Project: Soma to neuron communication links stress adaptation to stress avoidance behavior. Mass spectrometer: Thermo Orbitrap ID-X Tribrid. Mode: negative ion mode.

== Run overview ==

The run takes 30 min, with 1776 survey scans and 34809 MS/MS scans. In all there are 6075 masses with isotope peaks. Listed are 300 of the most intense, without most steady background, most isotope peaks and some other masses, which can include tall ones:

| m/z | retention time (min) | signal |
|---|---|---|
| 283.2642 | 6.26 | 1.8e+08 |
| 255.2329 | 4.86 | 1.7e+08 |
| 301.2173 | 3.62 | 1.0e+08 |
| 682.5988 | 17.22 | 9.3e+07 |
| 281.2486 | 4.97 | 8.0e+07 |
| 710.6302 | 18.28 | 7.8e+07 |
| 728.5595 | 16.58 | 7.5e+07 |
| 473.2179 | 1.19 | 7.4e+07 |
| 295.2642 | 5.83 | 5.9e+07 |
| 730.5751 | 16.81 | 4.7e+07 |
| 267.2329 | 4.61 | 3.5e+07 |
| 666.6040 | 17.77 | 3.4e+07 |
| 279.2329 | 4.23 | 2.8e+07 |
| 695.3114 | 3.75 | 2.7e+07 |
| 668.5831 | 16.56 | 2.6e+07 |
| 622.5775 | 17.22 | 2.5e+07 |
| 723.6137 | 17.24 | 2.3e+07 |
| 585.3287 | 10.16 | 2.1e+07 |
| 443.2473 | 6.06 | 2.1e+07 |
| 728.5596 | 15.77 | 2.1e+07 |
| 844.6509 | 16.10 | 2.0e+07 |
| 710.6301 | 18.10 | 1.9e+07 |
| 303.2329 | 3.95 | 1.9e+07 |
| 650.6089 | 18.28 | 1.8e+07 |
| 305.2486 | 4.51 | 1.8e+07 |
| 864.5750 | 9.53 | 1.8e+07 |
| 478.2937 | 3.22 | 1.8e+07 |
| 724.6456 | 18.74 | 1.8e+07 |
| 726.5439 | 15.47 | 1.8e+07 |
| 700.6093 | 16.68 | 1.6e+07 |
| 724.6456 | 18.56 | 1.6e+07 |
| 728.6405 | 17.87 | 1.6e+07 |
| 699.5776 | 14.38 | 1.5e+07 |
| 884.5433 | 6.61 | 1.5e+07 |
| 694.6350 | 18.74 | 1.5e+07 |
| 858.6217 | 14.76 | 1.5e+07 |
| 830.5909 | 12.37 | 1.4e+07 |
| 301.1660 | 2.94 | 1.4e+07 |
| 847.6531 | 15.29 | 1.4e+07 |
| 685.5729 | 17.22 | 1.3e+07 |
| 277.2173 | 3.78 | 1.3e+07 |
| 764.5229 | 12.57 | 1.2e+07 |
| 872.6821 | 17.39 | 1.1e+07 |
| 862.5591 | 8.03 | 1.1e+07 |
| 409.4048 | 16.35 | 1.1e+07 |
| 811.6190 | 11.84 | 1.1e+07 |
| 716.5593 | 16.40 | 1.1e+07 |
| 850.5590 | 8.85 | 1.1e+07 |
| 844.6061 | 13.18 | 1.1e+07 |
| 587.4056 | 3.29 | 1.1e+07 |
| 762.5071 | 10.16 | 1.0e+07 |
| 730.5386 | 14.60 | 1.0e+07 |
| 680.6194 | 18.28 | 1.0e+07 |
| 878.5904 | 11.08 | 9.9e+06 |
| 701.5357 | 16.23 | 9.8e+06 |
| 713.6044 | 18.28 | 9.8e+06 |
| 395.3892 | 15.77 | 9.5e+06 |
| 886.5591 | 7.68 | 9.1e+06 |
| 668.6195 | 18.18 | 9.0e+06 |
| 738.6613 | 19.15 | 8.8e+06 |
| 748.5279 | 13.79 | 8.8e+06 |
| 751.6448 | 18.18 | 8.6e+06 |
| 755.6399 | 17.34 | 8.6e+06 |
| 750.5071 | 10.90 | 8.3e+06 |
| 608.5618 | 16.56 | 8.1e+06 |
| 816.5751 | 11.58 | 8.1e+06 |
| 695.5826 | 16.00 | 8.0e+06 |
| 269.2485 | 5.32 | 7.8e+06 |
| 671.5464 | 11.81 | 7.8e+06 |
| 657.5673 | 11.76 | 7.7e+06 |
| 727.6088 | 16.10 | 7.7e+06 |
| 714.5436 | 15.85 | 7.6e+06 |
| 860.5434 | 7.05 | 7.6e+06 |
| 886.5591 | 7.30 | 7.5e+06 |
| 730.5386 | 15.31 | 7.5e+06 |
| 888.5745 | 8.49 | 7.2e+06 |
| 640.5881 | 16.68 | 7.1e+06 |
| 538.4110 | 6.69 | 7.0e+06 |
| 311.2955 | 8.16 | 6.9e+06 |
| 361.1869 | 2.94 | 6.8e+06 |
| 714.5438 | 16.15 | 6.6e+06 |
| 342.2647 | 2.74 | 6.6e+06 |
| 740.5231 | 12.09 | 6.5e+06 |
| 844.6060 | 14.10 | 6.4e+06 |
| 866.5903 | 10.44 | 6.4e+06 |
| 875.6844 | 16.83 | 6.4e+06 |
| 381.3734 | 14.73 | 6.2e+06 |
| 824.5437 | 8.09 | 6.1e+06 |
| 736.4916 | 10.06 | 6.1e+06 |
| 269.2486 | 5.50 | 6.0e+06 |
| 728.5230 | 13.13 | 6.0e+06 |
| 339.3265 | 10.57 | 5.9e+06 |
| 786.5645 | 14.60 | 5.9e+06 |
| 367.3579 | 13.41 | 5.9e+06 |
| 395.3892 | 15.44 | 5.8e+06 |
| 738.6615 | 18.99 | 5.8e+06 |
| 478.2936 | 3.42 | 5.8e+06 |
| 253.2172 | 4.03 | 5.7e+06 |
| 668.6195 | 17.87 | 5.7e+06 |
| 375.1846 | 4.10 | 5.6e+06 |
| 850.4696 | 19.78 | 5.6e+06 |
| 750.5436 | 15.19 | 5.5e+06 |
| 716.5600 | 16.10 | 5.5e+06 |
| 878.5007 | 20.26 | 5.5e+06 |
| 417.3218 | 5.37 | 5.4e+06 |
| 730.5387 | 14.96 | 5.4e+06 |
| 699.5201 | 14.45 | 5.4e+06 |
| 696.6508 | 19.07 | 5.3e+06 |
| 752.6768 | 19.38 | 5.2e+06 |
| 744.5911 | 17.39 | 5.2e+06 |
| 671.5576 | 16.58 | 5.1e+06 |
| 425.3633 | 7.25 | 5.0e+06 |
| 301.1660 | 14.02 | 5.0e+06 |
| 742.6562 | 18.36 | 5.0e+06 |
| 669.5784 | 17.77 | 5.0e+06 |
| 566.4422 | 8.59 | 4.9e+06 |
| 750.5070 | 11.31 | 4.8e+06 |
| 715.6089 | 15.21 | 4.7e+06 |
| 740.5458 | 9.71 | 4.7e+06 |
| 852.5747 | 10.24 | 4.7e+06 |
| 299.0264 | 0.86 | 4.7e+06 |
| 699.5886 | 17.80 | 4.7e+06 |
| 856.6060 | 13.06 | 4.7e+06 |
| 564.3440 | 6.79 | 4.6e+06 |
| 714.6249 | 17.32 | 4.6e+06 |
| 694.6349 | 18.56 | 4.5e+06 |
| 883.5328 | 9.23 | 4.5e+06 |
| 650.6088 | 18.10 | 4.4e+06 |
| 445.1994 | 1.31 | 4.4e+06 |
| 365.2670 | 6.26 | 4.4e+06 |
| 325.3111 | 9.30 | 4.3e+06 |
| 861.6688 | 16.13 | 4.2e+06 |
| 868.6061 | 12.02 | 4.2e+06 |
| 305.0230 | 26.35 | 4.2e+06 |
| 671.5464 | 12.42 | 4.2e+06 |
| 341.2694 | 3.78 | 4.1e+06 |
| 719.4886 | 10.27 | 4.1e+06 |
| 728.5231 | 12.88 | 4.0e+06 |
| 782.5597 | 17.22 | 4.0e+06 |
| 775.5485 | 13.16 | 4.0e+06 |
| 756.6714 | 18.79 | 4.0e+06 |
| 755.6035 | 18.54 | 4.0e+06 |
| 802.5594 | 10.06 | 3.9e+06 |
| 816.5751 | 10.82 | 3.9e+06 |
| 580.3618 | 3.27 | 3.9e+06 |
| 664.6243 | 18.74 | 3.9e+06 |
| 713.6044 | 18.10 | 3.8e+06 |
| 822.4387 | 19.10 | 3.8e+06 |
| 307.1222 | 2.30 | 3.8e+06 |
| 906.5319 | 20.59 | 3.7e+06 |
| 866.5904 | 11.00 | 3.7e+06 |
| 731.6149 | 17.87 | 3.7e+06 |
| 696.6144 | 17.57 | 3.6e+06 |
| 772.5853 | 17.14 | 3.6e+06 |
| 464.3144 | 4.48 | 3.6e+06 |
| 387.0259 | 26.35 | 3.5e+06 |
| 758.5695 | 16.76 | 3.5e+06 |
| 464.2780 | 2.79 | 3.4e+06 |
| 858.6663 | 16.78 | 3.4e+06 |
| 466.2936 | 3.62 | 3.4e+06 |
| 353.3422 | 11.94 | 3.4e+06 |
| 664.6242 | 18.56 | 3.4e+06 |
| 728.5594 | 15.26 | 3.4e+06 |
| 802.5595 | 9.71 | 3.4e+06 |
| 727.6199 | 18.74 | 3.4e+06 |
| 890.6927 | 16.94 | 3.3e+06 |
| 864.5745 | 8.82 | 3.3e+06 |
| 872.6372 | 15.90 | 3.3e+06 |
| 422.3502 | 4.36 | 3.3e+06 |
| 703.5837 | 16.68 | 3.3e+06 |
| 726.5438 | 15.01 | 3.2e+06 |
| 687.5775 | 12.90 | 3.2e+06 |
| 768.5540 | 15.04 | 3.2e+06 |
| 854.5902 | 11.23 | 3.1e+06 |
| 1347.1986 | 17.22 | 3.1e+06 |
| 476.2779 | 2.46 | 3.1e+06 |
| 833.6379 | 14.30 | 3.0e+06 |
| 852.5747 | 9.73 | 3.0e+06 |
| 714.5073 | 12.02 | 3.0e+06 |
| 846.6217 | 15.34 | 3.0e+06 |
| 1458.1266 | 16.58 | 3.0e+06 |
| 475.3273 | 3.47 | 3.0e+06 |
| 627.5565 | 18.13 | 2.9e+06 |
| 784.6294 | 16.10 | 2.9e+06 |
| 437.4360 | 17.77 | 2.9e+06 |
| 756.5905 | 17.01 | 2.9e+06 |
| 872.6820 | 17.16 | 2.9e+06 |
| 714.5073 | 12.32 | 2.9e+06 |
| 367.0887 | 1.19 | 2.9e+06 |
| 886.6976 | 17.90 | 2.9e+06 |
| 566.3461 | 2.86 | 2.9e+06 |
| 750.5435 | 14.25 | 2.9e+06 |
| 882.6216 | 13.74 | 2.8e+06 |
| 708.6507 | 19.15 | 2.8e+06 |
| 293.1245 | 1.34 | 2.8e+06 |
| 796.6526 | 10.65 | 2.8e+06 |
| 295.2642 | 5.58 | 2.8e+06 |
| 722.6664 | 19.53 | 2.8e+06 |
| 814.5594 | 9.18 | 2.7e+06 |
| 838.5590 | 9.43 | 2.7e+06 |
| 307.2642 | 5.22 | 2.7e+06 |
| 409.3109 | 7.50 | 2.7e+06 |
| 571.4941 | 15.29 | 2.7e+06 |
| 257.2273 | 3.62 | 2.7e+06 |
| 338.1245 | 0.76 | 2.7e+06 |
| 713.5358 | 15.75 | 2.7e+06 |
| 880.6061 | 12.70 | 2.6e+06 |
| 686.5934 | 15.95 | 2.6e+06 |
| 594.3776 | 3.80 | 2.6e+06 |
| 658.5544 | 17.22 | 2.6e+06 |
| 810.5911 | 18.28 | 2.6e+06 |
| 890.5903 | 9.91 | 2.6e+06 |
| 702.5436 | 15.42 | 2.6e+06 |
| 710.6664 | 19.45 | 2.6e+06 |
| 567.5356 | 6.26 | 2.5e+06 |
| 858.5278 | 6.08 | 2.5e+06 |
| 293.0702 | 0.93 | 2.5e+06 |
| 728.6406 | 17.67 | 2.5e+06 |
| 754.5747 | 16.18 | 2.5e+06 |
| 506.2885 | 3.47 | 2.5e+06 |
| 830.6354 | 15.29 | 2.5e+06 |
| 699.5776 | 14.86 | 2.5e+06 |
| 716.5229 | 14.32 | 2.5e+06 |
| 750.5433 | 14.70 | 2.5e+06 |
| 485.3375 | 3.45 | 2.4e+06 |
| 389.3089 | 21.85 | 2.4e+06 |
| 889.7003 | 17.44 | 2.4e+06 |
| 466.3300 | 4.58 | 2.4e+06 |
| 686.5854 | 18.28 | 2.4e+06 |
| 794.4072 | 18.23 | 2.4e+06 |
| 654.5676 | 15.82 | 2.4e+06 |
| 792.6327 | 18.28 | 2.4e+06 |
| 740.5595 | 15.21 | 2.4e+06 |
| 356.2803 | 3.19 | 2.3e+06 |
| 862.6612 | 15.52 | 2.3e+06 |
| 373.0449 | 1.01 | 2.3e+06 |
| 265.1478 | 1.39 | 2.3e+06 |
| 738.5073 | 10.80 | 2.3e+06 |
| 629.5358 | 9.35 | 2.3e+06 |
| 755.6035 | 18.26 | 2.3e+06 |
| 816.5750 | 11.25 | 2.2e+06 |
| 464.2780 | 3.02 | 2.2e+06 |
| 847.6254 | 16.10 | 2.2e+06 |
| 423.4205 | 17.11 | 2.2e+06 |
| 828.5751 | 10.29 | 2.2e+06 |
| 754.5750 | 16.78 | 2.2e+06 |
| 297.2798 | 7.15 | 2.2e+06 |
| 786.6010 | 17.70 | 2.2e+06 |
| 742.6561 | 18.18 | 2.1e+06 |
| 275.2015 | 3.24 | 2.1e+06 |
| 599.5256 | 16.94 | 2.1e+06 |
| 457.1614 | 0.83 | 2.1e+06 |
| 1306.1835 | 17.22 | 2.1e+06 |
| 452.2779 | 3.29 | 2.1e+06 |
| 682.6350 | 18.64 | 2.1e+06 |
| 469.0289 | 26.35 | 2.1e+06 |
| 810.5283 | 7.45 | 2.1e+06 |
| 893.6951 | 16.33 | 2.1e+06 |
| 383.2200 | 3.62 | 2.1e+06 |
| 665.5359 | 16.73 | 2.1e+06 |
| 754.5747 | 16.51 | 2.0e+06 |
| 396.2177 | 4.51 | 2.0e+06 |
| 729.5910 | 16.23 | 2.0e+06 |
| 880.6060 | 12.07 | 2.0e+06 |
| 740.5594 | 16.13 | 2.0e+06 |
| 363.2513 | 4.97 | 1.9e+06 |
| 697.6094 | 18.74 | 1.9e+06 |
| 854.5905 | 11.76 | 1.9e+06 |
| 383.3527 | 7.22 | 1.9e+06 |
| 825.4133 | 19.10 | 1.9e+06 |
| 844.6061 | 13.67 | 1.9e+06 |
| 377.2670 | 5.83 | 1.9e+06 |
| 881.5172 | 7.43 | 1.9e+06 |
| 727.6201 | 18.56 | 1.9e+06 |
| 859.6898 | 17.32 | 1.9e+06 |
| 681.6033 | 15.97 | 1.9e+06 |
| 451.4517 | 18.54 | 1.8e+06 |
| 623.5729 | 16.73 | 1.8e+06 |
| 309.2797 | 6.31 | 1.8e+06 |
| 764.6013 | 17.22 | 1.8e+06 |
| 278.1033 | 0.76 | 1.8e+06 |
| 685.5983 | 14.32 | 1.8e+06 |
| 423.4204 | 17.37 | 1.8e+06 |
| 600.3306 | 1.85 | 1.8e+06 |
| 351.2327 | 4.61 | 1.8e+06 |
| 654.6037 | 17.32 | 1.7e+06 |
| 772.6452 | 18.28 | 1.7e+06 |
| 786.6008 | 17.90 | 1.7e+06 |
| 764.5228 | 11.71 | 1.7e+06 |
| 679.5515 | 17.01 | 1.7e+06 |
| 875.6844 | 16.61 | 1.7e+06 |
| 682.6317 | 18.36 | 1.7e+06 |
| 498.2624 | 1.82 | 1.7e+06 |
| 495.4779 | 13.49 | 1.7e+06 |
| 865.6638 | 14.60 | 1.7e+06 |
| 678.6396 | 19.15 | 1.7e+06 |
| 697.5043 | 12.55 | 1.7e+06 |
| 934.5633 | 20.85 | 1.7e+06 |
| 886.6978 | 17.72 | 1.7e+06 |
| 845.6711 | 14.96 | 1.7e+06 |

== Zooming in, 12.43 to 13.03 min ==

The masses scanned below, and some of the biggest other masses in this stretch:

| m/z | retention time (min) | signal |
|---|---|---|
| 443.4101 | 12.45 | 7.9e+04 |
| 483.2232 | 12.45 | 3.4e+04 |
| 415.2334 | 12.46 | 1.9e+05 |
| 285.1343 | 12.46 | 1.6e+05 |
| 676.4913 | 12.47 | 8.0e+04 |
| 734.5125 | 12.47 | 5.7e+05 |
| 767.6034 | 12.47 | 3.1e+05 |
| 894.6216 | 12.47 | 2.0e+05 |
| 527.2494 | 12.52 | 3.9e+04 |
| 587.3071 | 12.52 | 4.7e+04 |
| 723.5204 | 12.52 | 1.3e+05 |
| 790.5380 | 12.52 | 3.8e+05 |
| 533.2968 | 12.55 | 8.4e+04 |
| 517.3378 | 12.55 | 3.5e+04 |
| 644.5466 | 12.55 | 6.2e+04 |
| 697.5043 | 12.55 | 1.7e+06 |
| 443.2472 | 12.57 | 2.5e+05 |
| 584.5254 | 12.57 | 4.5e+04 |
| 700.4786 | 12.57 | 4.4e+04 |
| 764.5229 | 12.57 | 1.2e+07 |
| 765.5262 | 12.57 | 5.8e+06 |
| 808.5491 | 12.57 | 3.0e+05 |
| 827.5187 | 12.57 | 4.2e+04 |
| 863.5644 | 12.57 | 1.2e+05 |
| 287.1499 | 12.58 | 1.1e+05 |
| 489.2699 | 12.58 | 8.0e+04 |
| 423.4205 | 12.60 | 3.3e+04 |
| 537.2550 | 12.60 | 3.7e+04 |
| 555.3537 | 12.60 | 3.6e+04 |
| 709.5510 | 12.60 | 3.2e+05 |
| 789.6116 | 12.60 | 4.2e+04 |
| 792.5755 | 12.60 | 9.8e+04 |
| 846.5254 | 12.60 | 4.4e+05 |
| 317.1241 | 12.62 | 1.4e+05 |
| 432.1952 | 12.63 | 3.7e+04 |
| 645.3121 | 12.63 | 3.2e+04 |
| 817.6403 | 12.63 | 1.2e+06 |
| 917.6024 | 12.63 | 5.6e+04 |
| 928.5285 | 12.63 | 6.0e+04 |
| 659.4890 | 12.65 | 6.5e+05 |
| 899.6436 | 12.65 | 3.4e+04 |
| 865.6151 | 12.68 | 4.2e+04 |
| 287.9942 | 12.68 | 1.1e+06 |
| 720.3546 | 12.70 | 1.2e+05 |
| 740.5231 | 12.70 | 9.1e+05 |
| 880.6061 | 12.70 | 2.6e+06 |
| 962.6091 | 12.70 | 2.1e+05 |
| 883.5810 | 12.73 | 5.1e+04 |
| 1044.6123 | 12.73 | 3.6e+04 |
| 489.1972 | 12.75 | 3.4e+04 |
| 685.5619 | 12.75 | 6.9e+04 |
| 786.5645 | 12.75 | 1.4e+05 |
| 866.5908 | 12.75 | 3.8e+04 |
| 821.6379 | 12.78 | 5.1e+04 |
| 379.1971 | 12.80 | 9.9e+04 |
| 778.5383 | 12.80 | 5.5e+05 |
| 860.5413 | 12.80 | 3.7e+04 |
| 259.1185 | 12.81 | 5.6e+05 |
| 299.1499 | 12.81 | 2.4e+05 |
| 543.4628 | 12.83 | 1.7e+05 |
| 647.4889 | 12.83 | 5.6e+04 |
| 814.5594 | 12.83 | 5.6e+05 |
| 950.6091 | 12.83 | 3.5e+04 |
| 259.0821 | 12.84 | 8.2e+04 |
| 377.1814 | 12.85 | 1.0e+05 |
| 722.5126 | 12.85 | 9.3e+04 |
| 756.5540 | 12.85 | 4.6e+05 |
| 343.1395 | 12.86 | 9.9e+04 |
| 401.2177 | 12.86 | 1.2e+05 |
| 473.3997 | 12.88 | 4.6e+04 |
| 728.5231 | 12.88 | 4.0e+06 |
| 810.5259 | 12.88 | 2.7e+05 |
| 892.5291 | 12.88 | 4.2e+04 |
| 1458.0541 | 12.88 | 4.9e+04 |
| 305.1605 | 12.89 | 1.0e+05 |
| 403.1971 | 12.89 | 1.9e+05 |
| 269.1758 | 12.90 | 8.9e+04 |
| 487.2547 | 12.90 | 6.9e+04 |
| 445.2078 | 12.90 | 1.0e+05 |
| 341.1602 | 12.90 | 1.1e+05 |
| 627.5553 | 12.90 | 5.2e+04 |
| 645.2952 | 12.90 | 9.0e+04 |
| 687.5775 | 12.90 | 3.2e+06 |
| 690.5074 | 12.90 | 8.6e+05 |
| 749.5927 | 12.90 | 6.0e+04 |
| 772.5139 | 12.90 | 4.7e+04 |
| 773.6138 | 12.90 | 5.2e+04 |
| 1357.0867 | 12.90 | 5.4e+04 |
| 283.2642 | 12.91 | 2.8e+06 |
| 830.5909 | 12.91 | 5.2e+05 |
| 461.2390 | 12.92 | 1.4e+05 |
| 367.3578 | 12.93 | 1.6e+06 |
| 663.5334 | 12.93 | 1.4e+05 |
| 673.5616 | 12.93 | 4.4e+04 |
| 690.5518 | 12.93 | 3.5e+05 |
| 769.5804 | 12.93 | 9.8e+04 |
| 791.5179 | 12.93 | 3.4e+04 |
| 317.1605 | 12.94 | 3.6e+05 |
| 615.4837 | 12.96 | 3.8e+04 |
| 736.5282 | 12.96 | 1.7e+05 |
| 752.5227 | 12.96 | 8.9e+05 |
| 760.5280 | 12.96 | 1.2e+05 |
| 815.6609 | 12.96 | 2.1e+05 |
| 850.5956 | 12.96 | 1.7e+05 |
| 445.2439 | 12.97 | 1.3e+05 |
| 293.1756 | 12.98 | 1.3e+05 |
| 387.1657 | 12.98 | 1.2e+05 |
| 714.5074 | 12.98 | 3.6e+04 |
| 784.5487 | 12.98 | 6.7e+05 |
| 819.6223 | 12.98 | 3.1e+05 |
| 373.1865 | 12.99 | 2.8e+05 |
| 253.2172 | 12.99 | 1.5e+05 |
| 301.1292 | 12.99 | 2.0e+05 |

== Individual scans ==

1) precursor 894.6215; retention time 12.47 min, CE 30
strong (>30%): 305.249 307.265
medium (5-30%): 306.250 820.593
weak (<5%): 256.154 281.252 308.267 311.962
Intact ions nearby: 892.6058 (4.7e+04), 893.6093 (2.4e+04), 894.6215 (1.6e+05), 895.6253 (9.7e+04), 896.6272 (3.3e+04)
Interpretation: Likely formula C48H86NO8P ([M+CH3COO]-, ion C50H89NO10P-). Estimated probability 0.99.
Annotated peaks:
  305.249 C20H33O2-
  307.265 C20H35O2-

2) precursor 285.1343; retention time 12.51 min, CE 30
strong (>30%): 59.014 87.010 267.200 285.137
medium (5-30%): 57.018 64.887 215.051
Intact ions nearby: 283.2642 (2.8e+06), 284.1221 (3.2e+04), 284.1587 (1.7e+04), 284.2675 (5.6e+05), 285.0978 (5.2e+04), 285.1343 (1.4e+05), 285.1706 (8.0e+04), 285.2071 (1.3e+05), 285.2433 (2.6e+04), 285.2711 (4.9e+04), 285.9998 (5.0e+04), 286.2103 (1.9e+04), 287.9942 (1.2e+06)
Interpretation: Likely formula C14H22O6 ([M-H]-, ion C14H21O6-). A better scan would help confirm this. Estimated probability 0.81. The spectrum may be mixed.
Annotated peaks:
  59.014 C2H3O2-
  87.010 C3H3O3-
  285.137 precursor

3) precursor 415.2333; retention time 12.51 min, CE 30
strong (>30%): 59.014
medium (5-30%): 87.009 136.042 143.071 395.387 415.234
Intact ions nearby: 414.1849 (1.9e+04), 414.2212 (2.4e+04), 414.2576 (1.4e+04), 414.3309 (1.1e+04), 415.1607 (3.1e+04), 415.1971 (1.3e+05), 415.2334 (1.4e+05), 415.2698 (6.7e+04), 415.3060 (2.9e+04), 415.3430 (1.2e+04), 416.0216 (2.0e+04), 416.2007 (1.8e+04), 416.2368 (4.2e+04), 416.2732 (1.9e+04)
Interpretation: Ion formula probably C21H35O8-. Estimated probability 0.85. The spectrum may be mixed.
Annotated peaks:
  59.014 C2H3O2-
  87.009 C3H3O3-
  143.071 C7H11O3-
  415.234 precursor

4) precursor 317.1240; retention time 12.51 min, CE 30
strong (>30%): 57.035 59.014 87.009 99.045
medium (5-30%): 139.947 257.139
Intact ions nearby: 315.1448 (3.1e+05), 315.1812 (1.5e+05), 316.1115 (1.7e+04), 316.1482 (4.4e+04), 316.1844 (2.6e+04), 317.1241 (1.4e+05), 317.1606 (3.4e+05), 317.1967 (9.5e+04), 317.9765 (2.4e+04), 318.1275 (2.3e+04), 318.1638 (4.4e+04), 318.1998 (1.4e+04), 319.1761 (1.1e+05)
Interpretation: Ion formula probably C14H21O8-. Estimated probability 0.57. The spectrum may be mixed.
Annotated peaks:
  57.035 C3H5O-
  59.014 C2H3O2-
  87.009 C3H3O3-
  99.045 C5H7O2-

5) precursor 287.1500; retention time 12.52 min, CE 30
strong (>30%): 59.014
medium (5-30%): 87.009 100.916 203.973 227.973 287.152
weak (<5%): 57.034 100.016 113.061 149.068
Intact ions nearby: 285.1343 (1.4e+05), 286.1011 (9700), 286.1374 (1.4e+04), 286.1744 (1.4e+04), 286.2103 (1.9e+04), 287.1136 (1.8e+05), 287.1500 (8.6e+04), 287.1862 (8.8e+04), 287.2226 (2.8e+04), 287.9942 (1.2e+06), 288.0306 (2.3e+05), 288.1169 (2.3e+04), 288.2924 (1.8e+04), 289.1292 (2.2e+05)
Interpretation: Ion formula probably C14H23O6-. Estimated probability 0.57. The spectrum may be mixed.
Annotated peaks:
  59.014 C2H3O2-
  87.009 C3H3O3-
  113.061 C6H9O2-
  287.152 precursor

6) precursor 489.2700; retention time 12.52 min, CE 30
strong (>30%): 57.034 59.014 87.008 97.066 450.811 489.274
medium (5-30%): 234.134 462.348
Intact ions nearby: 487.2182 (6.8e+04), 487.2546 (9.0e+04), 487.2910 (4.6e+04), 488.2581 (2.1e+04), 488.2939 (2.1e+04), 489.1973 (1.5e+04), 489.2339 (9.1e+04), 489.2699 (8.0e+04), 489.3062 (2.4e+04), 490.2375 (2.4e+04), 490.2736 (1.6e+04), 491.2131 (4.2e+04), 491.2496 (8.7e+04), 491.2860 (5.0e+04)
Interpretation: Ion formula probably C24H41O10-. A better scan would help confirm this. Estimated probability 0.75. The spectrum may be mixed.
Annotated peaks:
  57.034 C3H5O-
  59.014 C2H3O2-
  87.008 C3H3O3-
  97.066 C6H9O-
  489.274 precursor

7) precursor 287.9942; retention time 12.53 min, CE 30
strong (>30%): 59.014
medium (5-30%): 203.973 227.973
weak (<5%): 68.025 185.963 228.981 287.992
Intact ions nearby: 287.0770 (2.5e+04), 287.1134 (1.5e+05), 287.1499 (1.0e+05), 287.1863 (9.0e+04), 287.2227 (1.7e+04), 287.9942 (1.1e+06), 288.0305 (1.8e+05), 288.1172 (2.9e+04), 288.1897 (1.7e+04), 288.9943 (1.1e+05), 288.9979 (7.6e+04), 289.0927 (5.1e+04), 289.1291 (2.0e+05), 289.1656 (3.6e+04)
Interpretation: Formula candidates: C8H8N3O5P2- 0.73; C6H11NO8PS- 0.20. The first would be C8H9N3O5P2 as [M-H]-. Under C8H8N3O5P2-: assigned product ions: 227.973 C6H4N3O3P2-, 203.973 C4H4N3O3P2-, 59.014 C2H3O2-. Mass differences fit C2H4O2 to 227.973.

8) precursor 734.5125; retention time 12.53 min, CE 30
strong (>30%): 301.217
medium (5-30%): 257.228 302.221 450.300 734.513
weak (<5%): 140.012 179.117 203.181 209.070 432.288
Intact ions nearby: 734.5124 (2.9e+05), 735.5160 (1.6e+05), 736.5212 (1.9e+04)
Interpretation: Ion formula probably C42H73NO7P-.
Annotated peaks:
  140.012 C2H7NO4P-
  257.228 C19H29-
  301.217 C20H29O2-
  432.288 C22H43NO5P-
  450.300 C22H45NO6P-
  734.513 precursor

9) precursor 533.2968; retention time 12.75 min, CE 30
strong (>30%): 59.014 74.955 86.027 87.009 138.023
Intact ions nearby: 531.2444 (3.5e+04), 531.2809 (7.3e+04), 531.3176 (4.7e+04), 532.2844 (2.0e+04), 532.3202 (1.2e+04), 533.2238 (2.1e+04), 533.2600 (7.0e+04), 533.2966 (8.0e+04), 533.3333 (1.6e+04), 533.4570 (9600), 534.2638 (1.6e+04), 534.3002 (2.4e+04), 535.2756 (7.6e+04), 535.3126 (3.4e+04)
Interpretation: Ion formula probably C26H45O11-. A better scan would help confirm this. Much of the strong signal is not assigned to this ion. The spectrum may be mixed.

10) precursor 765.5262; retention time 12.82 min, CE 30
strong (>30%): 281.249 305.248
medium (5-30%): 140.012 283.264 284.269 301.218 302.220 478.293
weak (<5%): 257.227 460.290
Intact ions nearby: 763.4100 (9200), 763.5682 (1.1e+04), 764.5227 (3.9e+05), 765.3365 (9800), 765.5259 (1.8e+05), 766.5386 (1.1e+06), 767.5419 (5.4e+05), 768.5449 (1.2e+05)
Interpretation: [M-H]- of PE 38:5, C43H76NO8P. The selected precursor is its M+1 isotope peak. Estimated probability 0.93.

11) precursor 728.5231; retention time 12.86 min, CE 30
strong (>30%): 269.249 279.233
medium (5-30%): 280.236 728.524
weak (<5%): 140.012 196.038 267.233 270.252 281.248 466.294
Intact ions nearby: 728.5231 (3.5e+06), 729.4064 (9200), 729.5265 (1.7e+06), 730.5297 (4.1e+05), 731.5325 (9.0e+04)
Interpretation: phosphatidylethanolamine; PE 17:0_18:2; C40H76NO8P; [M-H]-.
Annotated peaks:
  267.233 C17H31O2-
  269.249 C17H33O2-
  279.233 C18H31O2-
  466.294 C22H45NO7P-
  728.524 precursor

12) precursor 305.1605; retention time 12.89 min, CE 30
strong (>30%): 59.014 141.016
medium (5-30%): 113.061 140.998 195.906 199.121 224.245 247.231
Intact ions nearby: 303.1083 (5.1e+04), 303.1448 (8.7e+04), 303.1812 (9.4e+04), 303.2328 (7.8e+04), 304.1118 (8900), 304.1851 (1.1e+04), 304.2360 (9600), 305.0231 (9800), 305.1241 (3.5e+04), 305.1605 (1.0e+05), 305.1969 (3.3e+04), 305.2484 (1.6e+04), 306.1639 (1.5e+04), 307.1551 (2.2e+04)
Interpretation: Composition C14H25O7-; not identified further. A better scan would help confirm this. Estimated probability 0.95.
Annotated peaks:
  59.014 C2H3O2-
  113.061 C6H9O2-

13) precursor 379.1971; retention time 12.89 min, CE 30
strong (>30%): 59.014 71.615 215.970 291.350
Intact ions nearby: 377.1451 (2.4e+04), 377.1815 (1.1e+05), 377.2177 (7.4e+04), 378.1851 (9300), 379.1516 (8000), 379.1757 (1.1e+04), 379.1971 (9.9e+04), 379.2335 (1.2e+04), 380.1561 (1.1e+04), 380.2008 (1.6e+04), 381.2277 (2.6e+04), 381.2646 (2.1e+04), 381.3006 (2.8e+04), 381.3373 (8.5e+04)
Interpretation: Ion formula probably C17H31O9-. Much of the strong signal is not assigned to this ion.

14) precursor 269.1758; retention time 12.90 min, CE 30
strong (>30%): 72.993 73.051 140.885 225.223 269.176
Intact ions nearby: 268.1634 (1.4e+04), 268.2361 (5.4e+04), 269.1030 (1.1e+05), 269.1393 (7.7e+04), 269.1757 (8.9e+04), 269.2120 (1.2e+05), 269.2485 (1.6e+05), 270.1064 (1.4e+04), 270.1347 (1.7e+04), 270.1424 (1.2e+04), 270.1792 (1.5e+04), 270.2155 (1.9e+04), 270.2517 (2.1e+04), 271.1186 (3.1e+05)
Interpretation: Ion formula probably C15H25O4-. A better scan would help confirm this. The spectrum may be mixed.

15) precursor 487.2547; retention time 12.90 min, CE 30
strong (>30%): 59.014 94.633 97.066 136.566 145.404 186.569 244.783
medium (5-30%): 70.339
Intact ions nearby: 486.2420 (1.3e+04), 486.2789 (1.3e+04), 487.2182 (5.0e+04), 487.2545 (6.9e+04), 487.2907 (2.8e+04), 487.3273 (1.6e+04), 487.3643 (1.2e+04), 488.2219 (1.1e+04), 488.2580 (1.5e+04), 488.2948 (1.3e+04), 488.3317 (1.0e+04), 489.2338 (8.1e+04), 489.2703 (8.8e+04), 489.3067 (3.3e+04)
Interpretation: Ion formula probably C24H39O10-. A better scan would help confirm this. Much of the strong signal is not assigned to this ion. The spectrum may be mixed.

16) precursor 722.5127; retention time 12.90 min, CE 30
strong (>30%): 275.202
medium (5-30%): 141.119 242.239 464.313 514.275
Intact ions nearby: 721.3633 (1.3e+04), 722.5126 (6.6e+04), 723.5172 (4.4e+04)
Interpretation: Likely the lipid PE O-36:5 (C41H74NO7P, [M-H]-). Estimated probability 0.72.
Annotated peaks:
  275.202 C18H27O2-

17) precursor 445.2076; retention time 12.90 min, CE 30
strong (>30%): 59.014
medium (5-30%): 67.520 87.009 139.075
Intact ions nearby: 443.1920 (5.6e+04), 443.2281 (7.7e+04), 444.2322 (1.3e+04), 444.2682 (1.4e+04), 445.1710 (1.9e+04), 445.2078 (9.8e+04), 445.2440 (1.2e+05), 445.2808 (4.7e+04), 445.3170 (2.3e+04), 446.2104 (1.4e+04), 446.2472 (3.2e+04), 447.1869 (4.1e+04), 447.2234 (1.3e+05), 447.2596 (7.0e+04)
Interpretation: Ion formula probably C21H33O10-. A better scan would help confirm this. Estimated probability 0.86. The spectrum may be mixed.
Annotated peaks:
  59.014 C2H3O2-
  87.009 C3H3O3-
  139.075 C8H11O2-

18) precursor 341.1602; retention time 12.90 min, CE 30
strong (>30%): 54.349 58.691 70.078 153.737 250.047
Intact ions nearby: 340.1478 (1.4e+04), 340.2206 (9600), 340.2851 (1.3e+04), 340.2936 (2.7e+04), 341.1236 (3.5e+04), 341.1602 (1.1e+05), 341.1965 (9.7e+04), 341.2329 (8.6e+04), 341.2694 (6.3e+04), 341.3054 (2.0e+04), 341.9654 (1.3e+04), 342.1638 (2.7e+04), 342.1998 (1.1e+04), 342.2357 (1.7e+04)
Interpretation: Ion formula probably C17H25O7-. A better scan would help confirm this. Much of the strong signal is not assigned to this ion. The spectrum may be mixed.

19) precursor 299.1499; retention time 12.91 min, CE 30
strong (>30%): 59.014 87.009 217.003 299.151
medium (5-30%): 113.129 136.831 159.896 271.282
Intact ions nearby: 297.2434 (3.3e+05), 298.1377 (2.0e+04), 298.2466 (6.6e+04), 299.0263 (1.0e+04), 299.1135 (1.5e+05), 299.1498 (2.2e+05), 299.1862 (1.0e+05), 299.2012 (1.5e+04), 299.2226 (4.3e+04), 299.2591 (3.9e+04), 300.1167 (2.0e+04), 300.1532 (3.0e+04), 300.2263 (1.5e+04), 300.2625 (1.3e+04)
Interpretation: Composition C15H23O6-; not identified further. A better scan would help confirm this. Estimated probability 0.96. The spectrum may be mixed.
Annotated peaks:
  59.014 C2H3O2-
  87.009 C3H3O3-
  299.151 precursor

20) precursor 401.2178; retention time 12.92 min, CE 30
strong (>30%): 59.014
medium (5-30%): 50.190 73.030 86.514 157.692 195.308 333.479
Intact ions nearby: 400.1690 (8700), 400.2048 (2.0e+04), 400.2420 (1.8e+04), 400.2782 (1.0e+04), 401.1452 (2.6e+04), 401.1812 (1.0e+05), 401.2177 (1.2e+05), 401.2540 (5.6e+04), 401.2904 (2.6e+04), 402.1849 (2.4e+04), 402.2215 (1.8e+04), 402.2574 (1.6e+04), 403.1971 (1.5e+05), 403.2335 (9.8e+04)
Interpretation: Ion formula probably C20H33O8-. Estimated probability 0.62. The spectrum may be mixed.
Annotated peaks:
  59.014 C2H3O2-
  73.030 C3H5O2-

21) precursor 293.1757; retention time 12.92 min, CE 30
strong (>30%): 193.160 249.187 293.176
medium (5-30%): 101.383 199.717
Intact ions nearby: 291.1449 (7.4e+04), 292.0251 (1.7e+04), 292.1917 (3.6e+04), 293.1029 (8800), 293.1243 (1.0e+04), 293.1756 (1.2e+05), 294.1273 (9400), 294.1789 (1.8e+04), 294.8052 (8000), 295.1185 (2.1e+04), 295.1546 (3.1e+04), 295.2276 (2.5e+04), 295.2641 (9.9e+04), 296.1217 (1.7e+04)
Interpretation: Composition C17H25O4-; not identified further. A better scan would help confirm this. Estimated probability 0.97.
Annotated peaks:
  193.160 C13H21O-
  293.176 precursor

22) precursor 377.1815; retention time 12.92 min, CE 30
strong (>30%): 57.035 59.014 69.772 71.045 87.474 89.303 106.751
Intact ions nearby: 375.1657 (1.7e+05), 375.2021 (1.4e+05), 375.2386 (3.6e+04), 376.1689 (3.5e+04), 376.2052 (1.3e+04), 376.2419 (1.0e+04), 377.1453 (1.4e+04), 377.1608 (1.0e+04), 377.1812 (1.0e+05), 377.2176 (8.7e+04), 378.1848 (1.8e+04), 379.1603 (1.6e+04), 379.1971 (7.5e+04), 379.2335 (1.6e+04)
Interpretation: Composition C17H29O9-; not identified further. Much of the strong signal is not assigned to this ion. The spectrum may be mixed.

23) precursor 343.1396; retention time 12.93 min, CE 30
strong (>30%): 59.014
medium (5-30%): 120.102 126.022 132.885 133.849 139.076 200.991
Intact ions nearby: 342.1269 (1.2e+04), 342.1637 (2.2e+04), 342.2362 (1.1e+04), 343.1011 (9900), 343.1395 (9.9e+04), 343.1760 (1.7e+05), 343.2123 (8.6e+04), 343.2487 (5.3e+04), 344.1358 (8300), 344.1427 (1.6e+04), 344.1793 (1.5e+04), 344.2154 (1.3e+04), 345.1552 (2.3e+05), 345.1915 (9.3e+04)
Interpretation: Ion formula probably C16H23O8-. Estimated probability 0.67. The spectrum may be mixed.
Annotated peaks:
  59.014 C2H3O2-
  139.076 C8H11O2-

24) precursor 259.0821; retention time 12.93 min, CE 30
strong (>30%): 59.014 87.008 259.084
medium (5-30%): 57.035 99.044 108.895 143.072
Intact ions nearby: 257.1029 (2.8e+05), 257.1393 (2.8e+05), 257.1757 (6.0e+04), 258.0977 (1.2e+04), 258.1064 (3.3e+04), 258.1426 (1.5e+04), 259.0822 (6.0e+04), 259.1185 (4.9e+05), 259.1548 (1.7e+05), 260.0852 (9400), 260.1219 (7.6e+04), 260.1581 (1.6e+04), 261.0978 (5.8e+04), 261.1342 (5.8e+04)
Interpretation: Composition C11H15O7-; not identified further. Estimated probability 0.99.
Annotated peaks:
  57.035 C3H5O-
  59.014 C2H3O2-
  87.008 C3H3O3-
  99.044 C5H7O2-
  143.072 C7H11O3-
  259.084 precursor

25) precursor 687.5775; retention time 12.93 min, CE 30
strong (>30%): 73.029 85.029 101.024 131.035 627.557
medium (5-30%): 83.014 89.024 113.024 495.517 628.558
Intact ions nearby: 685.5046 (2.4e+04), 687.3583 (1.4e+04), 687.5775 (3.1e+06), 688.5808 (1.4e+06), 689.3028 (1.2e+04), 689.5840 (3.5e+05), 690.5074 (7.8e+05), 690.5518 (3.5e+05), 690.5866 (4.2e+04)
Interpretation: Ion formula probably C40H79O8-. A better scan would help confirm this. Estimated probability 0.79.
Annotated peaks:
  73.029 C3H5O2-
  83.014 C4H3O2-
  85.029 C4H5O2-
  89.024 C3H5O3-
  101.024 C4H5O3-
  113.024 C5H5O3-
  131.035 C5H7O4-
  627.557 C38H75O6- loss of C2H4O2

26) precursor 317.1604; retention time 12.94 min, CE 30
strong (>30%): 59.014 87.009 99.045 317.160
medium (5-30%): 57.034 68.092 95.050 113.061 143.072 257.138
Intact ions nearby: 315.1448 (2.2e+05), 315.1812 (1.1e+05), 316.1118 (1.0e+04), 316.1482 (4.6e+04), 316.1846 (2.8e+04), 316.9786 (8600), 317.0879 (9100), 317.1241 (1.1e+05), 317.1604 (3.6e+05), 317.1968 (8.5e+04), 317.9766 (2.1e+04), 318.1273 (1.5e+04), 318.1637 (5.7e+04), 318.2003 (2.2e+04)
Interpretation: Composition C15H25O7-; not identified further. Estimated probability 0.92.
Annotated peaks:
  57.034 C3H5O-
  59.014 C2H3O2-
  87.009 C3H3O3-
  95.050 C6H7O-
  99.045 C5H7O2-
  113.061 C6H9O2-
  143.072 C7H11O3-
  257.138 C13H21O5- loss of C2H4O2
  317.160 precursor

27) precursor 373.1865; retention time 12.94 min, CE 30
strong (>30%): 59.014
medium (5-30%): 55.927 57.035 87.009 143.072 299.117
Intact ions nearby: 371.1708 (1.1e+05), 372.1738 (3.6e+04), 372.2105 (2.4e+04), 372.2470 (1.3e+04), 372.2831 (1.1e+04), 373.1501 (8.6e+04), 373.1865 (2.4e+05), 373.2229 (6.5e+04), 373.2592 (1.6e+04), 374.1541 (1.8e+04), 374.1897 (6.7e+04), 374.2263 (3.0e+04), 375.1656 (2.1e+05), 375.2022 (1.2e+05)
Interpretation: Composition C18H29O8-; not identified further. Estimated probability 0.98.
Annotated peaks:
  57.035 C3H5O-
  59.014 C2H3O2-
  87.009 C3H3O3-
  143.072 C7H11O3-

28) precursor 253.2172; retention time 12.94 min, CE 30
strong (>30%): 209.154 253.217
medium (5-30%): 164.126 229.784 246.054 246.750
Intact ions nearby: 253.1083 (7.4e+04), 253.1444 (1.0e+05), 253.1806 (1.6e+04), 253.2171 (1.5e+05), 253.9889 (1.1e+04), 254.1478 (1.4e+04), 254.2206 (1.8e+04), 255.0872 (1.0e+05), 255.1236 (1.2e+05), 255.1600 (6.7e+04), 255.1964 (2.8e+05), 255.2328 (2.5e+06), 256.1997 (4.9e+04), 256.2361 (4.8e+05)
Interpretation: Likely formula C16H30O2 ([M-H]-, ion C16H29O2-). Estimated probability 0.74. The spectrum may be mixed.
Annotated peaks:
  209.154 C13H21O2- loss of C3H8
  253.217 precursor

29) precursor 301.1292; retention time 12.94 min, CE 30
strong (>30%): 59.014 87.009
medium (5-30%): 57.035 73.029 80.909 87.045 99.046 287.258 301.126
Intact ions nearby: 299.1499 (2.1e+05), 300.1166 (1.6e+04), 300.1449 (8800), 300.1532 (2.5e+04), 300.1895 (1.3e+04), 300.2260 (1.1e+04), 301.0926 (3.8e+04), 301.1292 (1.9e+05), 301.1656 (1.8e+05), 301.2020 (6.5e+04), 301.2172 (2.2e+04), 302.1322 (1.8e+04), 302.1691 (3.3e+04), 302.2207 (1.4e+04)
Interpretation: Composition C14H21O7-; not identified further. Estimated probability 0.99.
Annotated peaks:
  57.035 C3H5O-
  59.014 C2H3O2-
  73.029 C3H5O2-
  87.009 C3H3O3-
  87.045 C4H7O2-
  99.046 C5H7O2-
  301.126 precursor

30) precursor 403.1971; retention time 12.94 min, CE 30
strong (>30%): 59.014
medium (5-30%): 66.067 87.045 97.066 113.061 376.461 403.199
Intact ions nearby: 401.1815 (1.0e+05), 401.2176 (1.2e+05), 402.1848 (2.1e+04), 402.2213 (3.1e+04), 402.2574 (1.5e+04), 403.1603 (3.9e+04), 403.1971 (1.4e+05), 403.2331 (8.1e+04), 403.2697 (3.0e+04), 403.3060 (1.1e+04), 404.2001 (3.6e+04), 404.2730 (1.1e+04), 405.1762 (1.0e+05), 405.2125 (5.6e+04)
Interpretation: Composition C19H31O9-; not identified further. Estimated probability 0.99.
Annotated peaks:
  59.014 C2H3O2-
  87.045 C4H7O2-
  97.066 C6H9O-
  113.061 C6H9O2-
  403.199 precursor

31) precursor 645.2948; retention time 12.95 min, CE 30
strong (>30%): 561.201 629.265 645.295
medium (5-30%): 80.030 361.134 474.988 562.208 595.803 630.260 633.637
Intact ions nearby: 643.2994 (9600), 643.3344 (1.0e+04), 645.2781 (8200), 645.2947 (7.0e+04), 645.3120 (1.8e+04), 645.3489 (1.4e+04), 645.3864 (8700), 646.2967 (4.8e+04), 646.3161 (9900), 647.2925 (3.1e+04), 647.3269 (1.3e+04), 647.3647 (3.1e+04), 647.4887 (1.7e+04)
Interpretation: Precursor ion composition C33H38FN8O5-; no structure assigned.
Annotated peaks:
  561.201 C27H26FN8O5- loss of C6H12
  629.265 C32H34FN8O5- loss of CH4
  645.295 precursor

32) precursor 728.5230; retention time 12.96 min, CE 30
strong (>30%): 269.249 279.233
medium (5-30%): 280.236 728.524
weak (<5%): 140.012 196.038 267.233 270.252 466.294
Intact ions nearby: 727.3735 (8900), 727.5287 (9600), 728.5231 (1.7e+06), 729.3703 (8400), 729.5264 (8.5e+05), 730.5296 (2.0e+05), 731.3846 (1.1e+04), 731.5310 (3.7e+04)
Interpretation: Fragments are those of a phosphatidylethanolamine. Mass fits PE 17:0_18:2, C40H76NO8P, as [M-H]-.
Annotated peaks:
  269.249 C17H33O2-
  279.233 C18H31O2-
  466.294 C22H45NO7P-
  728.524 precursor

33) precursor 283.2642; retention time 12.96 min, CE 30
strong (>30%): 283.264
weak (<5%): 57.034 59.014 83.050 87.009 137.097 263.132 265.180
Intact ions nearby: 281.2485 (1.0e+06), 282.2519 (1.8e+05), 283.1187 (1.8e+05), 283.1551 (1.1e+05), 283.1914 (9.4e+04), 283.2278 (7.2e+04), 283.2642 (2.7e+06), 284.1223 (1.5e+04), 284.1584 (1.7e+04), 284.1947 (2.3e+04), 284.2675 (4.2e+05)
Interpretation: Likely formula C18H36O2 ([M-H]-, ion C18H35O2-). Estimated probability 0.95.
Annotated peaks:
  57.034 C3H5O-
  59.014 C2H3O2-
  83.050 C5H7O-
  137.097 C9H13O-
  283.264 precursor

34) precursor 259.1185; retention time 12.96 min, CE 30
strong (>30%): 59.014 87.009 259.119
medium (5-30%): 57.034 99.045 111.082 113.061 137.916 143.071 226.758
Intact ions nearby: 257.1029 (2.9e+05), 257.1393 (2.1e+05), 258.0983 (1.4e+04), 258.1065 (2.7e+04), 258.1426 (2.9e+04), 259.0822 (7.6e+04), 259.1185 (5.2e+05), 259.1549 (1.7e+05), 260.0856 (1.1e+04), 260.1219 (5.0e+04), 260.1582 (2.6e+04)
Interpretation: Composition C12H19O6-; not identified further. Estimated probability 1.00.
Annotated peaks:
  57.034 C3H5O-
  59.014 C2H3O2-
  87.009 C3H3O3-
  99.045 C5H7O2-
  111.082 C7H11O-
  113.061 C6H9O2-
  143.071 C7H11O3-
  259.119 precursor

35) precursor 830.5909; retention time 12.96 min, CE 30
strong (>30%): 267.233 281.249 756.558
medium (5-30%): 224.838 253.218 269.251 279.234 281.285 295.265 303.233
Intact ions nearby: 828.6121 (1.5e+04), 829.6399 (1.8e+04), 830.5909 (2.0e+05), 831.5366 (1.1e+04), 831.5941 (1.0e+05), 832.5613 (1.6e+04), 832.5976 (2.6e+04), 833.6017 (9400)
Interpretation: [M+CH3COO]- of PC 17:1_18:1, C43H82NO8P (rule-based lipid annotation).
Annotated peaks:
  253.218 C16H29O2-
  267.233 C17H31O2-
  279.234 C18H31O2-
  281.249 C18H33O2-
  281.285 C19H37O-
  295.265 C19H35O2-
  303.233 C20H31O2-

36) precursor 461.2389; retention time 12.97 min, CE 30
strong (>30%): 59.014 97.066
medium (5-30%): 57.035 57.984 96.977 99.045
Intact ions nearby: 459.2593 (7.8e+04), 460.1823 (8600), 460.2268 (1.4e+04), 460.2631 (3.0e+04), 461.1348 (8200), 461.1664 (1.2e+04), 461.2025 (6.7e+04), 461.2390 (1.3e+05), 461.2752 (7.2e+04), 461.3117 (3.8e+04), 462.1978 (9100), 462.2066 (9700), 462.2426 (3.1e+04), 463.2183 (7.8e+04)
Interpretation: Composition C22H37O10-; not identified further. Estimated probability 0.96.
Annotated peaks:
  57.035 C3H5O-
  59.014 C2H3O2-
  97.066 C6H9O-
  99.045 C5H7O2-

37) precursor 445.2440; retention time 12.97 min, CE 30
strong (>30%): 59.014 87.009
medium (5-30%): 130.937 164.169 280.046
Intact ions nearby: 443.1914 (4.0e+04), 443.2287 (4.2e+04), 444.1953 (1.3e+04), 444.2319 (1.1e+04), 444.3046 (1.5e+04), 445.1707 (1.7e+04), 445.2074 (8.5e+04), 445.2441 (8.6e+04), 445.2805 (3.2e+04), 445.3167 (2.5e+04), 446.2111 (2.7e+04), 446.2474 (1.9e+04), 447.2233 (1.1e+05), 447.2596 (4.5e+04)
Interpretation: Ion formula probably C22H37O9-. Estimated probability 0.55. The spectrum may be mixed.
Annotated peaks:
  59.014 C2H3O2-
  87.009 C3H3O3-

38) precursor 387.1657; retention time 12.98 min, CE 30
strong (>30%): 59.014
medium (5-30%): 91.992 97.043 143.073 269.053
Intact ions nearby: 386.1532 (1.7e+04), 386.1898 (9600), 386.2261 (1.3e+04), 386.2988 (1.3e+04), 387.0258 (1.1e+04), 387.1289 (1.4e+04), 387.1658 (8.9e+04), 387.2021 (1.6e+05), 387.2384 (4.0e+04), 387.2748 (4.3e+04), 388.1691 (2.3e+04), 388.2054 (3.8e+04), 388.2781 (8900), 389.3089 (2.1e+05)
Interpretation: Ion formula probably C18H27O9-. Estimated probability 0.72. The spectrum may be mixed.
Annotated peaks:
  59.014 C2H3O2-

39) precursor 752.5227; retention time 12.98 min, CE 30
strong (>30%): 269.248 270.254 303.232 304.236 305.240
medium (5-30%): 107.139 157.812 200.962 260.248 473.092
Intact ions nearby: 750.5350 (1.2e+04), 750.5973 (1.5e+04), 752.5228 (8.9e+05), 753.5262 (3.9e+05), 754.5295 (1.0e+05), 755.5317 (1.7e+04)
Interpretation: Composition C42H75NO8P-; not identified further. A better scan would help confirm this. Much of the strong signal is not assigned to this ion.

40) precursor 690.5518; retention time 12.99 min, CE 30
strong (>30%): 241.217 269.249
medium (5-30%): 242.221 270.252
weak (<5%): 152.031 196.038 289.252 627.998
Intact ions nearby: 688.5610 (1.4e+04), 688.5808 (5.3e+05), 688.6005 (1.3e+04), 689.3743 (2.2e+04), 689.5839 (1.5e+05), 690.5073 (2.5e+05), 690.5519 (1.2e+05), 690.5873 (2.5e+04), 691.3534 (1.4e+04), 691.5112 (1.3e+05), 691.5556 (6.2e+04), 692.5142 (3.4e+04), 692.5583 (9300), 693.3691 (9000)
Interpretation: Elutes with scan 25, and the two masses fit one molecule, C38H76O6, as [M+CH3COO]- there and [M+NO3]- here. From this scan alone: Formula candidates: C38H76NO9- 0.87. The first would be C36H73NO7 as [M+CH3COO]-. Under C38H76NO9-: assigned product ions: 269.249 C17H33O2-, 241.217 C15H29O2-. The spectrum may be mixed.

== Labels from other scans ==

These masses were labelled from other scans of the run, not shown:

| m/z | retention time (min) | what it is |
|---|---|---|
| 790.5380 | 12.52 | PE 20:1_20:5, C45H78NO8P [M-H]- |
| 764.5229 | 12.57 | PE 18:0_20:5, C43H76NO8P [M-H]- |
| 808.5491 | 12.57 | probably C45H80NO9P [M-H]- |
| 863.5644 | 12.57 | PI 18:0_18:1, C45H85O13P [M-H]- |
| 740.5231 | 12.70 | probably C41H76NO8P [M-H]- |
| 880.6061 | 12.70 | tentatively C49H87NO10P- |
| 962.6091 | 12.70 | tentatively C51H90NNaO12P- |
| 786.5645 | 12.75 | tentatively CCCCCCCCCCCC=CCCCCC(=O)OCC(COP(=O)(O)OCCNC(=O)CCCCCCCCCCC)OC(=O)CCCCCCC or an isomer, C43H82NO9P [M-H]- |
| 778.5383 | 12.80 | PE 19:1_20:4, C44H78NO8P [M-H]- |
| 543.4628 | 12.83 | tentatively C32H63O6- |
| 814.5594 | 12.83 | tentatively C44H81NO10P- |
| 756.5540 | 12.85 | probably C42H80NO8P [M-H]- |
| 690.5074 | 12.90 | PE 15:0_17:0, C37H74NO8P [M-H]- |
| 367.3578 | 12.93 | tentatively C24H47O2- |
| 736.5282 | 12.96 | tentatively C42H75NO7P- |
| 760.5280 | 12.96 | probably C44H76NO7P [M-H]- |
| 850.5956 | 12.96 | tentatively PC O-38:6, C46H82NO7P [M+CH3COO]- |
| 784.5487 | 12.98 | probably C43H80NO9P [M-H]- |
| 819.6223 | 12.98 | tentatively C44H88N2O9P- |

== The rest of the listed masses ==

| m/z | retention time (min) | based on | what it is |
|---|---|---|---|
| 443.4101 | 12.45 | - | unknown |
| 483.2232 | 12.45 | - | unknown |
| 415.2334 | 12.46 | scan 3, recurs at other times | tentatively C21H35O8- (the spectrum may be mixed) (perhaps background, or a peak's tail) |
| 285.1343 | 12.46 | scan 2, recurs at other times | probably C14H22O6 [M-H]- (the spectrum may be mixed) (perhaps background, or a peak's tail) |
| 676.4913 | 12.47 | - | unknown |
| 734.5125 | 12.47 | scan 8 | tentatively C42H73NO7P- |
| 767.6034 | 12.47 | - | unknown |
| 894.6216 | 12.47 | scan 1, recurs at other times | probably C48H86NO8P [M+CH3COO]- (perhaps background, or a peak's tail) |
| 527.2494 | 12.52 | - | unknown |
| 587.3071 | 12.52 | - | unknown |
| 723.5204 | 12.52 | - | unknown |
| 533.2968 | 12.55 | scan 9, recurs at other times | tentatively C26H45O11- (the spectrum may be mixed) (perhaps background, or a peak's tail) |
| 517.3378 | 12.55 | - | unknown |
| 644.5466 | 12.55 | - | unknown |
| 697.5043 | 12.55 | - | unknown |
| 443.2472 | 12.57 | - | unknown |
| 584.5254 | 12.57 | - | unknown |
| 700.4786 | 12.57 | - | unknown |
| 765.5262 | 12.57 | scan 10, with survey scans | probably an isotope peak of 764.5229 |
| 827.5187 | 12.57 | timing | probably [M+NO3]- of the molecule that gives 764.5229 (PE 18:0_20:5) |
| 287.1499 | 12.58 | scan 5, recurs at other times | tentatively C14H23O6- (the spectrum may be mixed) (perhaps background, or a peak's tail) |
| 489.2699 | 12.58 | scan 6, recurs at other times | tentatively C24H41O10- (the spectrum may be mixed) (perhaps background, or a peak's tail) |
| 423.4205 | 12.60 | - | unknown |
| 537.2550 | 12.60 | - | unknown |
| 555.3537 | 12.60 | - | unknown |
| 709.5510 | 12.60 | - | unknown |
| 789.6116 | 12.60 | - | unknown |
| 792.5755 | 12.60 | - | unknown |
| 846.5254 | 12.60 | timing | probably [M-H+CH3COONa]- of the molecule that gives 764.5229 (PE 18:0_20:5) |
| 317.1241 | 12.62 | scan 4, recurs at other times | tentatively C14H21O8- (the spectrum may be mixed) (perhaps background, or a peak's tail) |
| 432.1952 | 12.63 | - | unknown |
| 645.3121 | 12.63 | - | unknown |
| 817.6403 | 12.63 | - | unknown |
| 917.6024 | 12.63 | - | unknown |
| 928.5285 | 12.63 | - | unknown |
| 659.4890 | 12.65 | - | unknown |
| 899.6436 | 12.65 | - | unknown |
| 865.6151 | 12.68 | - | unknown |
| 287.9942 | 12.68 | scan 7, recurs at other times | unknown (perhaps background, or a peak's tail) |
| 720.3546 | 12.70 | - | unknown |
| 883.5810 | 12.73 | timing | probably [M+NO3]- of the molecule that gives 880.6061 (tentatively C47H84NO8P) |
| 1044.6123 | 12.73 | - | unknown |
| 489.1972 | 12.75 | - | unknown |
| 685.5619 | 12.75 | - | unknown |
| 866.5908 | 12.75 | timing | probably [M+HCOO]- of the molecule that gives 880.6061 (tentatively C47H84NO8P) |
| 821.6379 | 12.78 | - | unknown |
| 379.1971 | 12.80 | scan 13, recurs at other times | tentatively C17H31O9- (the spectrum may be mixed) (perhaps background, or a peak's tail) |
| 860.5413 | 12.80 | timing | probably [M-H+CH3COONa]- of the molecule that gives 778.5383 (PE 19:1_20:4) |
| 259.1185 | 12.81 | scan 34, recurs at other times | C12H19O6- (perhaps background, or a peak's tail) |
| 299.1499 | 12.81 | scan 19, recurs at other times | probably C15H23O6- (the spectrum may be mixed) (perhaps background, or a peak's tail) |
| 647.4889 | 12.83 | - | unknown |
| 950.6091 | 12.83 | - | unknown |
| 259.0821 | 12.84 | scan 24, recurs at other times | C11H15O7- (perhaps background, or a peak's tail) |
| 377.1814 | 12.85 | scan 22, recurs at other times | probably C17H29O9- (the spectrum may be mixed) (perhaps background, or a peak's tail) |
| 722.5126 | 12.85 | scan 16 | likely PE O-36:5, C41H74NO7P [M-H]- |
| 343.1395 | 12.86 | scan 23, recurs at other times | tentatively C16H23O8- (the spectrum may be mixed) (perhaps background, or a peak's tail) |
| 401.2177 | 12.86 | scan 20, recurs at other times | tentatively C20H33O8- (the spectrum may be mixed) (perhaps background, or a peak's tail) |
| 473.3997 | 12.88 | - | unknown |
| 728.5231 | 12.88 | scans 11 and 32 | PE 17:0_18:2, C40H76NO8P [M-H]- |
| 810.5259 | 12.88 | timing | probably [M-H+CH3COONa]- of the molecule that gives 728.5231 (PE 17:0_18:2) |
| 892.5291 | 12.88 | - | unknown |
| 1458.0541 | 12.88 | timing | probably [2M-H]- of the molecule that gives 728.5231 (PE 17:0_18:2) |
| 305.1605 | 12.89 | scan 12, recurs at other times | probably C14H25O7- (perhaps background, or a peak's tail) |
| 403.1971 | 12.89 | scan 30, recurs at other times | C19H31O9- (perhaps background, or a peak's tail) |
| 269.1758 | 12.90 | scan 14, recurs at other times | tentatively C15H25O4- (the spectrum may be mixed) (perhaps background, or a peak's tail) |
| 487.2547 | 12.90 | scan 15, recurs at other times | tentatively C24H39O10- (the spectrum may be mixed) (perhaps background, or a peak's tail) |
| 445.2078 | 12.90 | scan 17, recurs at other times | tentatively C21H33O10- (the spectrum may be mixed) (perhaps background, or a peak's tail) |
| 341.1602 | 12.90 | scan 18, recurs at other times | tentatively C17H25O7- (the spectrum may be mixed) (perhaps background, or a peak's tail) |
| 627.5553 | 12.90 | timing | probably [M-H]- of the molecule that gives 687.5775 (tentatively C38H76O6) |
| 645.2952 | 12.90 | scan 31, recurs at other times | C33H38FN8O5- (perhaps background, or a peak's tail) |
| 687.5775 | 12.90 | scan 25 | tentatively C40H79O8-, which with 627.5553, 673.5616, 663.5334 and 690.5518 fits [M+CH3COO]- of C38H76O6 |
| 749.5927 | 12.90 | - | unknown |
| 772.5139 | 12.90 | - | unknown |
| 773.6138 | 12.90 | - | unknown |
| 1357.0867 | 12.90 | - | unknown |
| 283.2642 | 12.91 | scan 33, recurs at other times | probably C18H36O2 [M-H]- (perhaps background, or a peak's tail) |
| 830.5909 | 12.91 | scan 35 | PC 17:1_18:1, C43H82NO8P [M+CH3COO]- |
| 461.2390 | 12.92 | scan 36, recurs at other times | C22H37O10- (perhaps background, or a peak's tail) |
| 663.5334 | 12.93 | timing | probably [M+Cl]- of the molecule that gives 687.5775 (tentatively C38H76O6) |
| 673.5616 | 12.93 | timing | probably [M+HCOO]- of the molecule that gives 687.5775 (tentatively C38H76O6) |
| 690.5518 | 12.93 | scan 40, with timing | probably [M+NO3]- of the molecule that gives 687.5775 (tentatively C38H76O6) |
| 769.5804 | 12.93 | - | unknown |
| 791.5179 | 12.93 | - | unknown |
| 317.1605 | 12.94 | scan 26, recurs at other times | C15H25O7- (perhaps background, or a peak's tail) |
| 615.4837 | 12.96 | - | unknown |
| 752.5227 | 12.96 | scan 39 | probably C42H75NO8P- (the spectrum may be mixed) |
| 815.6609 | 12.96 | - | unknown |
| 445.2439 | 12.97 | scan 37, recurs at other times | tentatively C22H37O9- (the spectrum may be mixed) (perhaps background, or a peak's tail) |
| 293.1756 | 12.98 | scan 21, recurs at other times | probably C17H25O4- (perhaps background, or a peak's tail) |
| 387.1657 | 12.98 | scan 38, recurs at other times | tentatively C18H27O9- (the spectrum may be mixed) (perhaps background, or a peak's tail) |
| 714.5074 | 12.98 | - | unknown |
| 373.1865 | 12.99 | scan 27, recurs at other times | C18H29O8- (perhaps background, or a peak's tail) |
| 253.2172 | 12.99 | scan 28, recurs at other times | probably C16H30O2 [M-H]- (the spectrum may be mixed) (perhaps background, or a peak's tail) |
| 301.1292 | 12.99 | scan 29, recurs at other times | C14H21O7- (perhaps background, or a peak's tail) |

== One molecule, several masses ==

- At 12.57 min, 3 masses probably come from one molecule, PE 18:0_20:5 (C43H76NO8P): 764.5229 [M-H]-, 827.5187 [M+NO3]- and 846.5254 [M-H+CH3COONa]-.
- At 12.70 min, 3 masses probably come from one molecule, C47H84NO8P: 880.6061 [M+CH3COO]-, 866.5908 [M+HCOO]- and 883.5810 [M+NO3]-.
- At 12.80 min, 2 masses probably come from one molecule, PE 19:1_20:4 (C44H78NO8P): 778.5383 [M-H]- and 860.5413 [M-H+CH3COONa]-.
- At 12.88 min, 3 masses probably come from one molecule, PE 17:0_18:2 (C40H76NO8P): 728.5231 [M-H]-, 810.5259 [M-H+CH3COONa]- and 1458.0541 [2M-H]-.
- At 12.90 min, 5 masses probably come from one molecule, C38H76O6: 687.5775 [M+CH3COO]-, 627.5553 [M-H]-, 673.5616 [M+HCOO]-, 663.5334 [M+Cl]- and 690.5518 [M+NO3]-.